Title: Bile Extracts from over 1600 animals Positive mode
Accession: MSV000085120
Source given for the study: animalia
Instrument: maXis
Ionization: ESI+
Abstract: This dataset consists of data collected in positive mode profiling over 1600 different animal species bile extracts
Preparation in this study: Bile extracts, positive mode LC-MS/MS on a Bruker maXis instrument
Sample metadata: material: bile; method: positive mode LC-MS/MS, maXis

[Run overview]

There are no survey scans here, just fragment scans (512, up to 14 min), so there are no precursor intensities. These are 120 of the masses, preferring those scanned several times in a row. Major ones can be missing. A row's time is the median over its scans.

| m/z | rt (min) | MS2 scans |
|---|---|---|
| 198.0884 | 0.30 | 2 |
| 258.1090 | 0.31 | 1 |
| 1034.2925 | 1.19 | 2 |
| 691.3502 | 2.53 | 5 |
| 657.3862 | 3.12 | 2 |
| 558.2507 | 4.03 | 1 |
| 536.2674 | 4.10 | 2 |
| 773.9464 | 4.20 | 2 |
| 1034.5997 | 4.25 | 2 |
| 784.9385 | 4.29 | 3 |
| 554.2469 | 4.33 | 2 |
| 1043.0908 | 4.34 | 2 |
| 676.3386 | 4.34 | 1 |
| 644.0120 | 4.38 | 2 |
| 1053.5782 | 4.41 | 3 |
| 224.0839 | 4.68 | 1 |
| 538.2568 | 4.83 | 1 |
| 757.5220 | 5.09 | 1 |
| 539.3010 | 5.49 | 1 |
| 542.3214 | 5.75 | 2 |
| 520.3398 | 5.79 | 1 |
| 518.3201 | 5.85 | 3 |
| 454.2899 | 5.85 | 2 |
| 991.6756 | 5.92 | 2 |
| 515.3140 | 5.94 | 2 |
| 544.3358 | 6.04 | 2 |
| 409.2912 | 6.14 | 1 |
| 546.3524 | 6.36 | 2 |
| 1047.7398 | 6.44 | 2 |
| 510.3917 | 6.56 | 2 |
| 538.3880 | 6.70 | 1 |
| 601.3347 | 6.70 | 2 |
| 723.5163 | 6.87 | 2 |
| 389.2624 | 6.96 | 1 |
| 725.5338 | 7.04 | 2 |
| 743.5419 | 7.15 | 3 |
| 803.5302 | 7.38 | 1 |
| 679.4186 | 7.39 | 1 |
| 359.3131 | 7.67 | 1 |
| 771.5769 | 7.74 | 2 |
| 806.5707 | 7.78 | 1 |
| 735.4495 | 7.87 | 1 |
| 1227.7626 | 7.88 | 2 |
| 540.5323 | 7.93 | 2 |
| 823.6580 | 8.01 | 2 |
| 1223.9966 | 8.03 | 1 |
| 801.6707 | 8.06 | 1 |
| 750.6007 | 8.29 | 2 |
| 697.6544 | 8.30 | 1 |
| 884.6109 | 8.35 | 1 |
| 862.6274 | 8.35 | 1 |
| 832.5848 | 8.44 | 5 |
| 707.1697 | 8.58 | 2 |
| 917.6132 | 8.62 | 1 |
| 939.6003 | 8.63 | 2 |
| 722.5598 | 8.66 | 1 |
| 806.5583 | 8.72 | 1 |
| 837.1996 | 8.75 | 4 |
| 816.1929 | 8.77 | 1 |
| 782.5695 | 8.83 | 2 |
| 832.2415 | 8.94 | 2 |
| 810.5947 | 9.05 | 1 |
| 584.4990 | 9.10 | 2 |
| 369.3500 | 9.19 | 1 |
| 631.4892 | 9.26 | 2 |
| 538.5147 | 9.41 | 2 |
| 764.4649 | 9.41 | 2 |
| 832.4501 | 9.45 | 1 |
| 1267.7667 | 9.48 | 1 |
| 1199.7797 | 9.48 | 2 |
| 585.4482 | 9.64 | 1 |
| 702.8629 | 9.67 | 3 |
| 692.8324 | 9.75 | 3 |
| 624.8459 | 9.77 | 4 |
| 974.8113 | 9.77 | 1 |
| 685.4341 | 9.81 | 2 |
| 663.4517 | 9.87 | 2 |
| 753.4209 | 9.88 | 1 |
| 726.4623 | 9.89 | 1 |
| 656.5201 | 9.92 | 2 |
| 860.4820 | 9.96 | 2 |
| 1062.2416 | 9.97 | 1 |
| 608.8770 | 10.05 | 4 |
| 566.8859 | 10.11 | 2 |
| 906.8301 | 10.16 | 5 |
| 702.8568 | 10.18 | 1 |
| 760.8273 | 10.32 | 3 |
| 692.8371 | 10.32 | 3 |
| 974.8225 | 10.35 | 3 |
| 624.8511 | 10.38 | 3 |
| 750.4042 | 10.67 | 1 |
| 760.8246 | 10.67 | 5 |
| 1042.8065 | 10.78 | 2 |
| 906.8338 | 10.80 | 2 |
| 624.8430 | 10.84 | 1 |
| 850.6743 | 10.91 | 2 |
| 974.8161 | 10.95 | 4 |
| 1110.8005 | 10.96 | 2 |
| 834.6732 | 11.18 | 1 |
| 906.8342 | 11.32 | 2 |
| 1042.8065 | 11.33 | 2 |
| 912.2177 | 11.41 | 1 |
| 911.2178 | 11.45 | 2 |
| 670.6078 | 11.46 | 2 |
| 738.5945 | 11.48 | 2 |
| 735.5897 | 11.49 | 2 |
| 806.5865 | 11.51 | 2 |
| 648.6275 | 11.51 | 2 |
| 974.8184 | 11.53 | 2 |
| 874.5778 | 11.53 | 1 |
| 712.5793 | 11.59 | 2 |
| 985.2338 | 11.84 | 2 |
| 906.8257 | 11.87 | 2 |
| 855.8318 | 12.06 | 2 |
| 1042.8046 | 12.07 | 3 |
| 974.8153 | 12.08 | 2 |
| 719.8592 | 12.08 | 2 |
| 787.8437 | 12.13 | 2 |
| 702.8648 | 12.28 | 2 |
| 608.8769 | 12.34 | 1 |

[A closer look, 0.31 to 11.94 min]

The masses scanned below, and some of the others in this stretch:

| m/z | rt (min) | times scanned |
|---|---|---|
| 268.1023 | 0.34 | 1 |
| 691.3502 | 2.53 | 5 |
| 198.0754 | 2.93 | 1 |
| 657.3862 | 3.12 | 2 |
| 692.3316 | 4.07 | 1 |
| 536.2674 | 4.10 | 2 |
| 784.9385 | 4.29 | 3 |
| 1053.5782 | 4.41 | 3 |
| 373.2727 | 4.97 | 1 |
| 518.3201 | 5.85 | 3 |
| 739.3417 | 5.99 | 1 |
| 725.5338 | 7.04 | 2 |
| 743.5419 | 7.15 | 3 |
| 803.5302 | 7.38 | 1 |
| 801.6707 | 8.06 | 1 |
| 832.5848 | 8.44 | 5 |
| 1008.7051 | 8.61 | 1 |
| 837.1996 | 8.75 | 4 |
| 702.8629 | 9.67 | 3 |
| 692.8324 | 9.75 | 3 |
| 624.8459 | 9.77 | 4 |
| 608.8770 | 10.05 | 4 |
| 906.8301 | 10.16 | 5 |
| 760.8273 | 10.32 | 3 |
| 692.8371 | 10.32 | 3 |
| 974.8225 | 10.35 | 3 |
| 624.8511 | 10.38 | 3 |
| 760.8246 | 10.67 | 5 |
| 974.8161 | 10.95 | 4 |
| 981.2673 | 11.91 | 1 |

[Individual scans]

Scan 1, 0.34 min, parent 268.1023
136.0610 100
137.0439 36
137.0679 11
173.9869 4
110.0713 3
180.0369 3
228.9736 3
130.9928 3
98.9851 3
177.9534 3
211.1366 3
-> C10H13N5O4, seen as [M+H]+; assigned to Adenosine, Nc1ncnc2c1ncn2C1OC(CO)C(O)C1O.
Structure candidates for C10H13N5O4 [M+H]+, most likely first:
  Adenosine, Nc1ncnc2c1ncn2C1OC(CO)C(O)C1O: 0.91
  other: 0.09
Peaks:
  m/z 136.0610 C5H6N5+ protonated adenine

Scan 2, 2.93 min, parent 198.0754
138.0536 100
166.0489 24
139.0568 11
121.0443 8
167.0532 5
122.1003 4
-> Composition C9H12NO4+; not identified further.
Peaks:
  m/z 166.0489 C8H8NO3+ (loss of CH4O)
  m/z 138.0536 C7H8NO2+ (loss of C2H4O2)

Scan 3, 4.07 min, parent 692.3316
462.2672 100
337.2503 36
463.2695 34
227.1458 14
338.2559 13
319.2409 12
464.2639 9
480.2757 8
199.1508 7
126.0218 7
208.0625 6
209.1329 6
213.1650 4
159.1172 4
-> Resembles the [M+H]+ spectrum of Cholic acid glucuronide (CC(CCC(=O)O)C1CCC2C3C(O)CC4CC(OC5OC(C(=O)O)C(O)C(O)C5O)CCC4(C)C3CC(O)C12C, m/z 585.3269); the precursor differs by +C2H5NO2S. (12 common, 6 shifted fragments) That gives C32H53NO13S ([M+H]+). The link is tentative.
Peaks:
  m/z 337.2503 C24H33O+
  m/z 319.2409 C24H31+
  m/z 227.1458 C13H23OS+
  m/z 209.1329 C16H17+
  m/z 199.1508 C12H23S+
  m/z 159.1172 C12H15+

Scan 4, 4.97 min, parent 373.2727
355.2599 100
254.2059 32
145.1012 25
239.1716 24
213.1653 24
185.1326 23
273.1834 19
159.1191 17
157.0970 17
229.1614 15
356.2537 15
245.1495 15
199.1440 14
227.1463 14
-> Composition C24H37O3+; not identified further.
Peaks:
  m/z 355.2599 C24H35O2+ (loss of H2O)
  m/z 273.1834 C18H25O2+ (loss of C6H12O)
  m/z 213.1653 C16H21+ (loss of C8H16O3)
  m/z 185.1326 C14H17+ (loss of C10H20O3)
  m/z 145.1012 C11H13+

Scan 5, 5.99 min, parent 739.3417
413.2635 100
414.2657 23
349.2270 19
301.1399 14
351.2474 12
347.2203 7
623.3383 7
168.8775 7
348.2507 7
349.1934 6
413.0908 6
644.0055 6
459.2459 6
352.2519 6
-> Formula: undetermined. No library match.

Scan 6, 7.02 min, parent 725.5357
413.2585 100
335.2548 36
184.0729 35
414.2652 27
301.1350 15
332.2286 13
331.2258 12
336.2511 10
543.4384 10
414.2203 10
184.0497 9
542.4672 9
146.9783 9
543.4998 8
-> Tentative composition C41H75NO7P+. The selected precursor is its M+1 isotope peak.

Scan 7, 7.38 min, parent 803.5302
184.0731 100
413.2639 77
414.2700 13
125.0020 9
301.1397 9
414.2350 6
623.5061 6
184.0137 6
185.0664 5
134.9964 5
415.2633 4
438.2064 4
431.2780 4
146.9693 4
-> Tentative composition C44H78NNaO8P+. The selected precursor is its M+1 isotope peak.

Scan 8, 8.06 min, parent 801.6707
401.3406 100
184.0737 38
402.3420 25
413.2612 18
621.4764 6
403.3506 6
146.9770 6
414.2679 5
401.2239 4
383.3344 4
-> The ion at 401.3406 would be the monomer if this is a proton-bound dimer. Formula: undetermined. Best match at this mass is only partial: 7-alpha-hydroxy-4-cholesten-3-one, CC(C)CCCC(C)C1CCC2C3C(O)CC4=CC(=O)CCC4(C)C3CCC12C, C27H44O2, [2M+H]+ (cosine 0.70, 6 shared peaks).

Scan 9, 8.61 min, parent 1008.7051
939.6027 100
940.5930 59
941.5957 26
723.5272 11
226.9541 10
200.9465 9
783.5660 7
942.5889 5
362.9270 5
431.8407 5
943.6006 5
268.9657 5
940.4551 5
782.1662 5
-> Tentative composition C48H104N3O14P2+. Another ion of the same compound would help confirm this. Some main peaks are unassigned, so the spectrum may be mixed.

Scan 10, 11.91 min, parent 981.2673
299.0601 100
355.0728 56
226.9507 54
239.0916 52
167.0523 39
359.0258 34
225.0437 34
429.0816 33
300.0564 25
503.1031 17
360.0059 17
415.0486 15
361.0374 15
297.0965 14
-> Reads as siloxane background ion. This scan alone may not settle the call.

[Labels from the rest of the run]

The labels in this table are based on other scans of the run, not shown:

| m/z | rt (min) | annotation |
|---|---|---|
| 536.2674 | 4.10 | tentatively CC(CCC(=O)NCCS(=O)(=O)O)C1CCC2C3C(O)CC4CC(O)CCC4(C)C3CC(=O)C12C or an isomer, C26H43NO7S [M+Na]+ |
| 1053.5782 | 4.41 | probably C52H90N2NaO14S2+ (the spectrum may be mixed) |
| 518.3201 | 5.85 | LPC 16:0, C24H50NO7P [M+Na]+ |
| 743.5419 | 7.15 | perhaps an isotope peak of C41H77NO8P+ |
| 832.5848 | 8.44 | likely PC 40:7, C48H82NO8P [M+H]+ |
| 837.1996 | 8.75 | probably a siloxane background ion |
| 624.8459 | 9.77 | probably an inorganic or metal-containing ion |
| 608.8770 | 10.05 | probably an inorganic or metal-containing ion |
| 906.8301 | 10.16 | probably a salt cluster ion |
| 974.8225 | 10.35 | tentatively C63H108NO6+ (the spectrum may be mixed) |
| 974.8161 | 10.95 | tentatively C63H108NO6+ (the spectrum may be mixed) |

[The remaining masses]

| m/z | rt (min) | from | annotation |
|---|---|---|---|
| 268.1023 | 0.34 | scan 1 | Adenosine, C10H13N5O4 [M+H]+ |
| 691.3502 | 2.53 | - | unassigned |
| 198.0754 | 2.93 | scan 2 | C9H12NO4+ |
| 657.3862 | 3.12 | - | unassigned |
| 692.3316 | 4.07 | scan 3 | probably C32H53NO13S [M+H]+ |
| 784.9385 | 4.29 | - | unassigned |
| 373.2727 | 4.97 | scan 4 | C24H37O3+ |
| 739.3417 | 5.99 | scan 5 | unassigned |
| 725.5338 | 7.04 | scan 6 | perhaps an isotope peak of C41H75NO7P+ |
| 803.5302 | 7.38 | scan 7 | perhaps an isotope peak of C44H78NNaO8P+ |
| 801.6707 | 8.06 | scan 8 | unassigned |
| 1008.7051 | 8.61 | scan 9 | tentatively C48H104N3O14P2+ (the spectrum may be mixed) |
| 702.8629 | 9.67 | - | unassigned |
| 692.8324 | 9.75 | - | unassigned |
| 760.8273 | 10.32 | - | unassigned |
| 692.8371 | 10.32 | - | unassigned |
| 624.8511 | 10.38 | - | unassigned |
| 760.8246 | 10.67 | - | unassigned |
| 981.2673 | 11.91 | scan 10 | probably a siloxane background ion |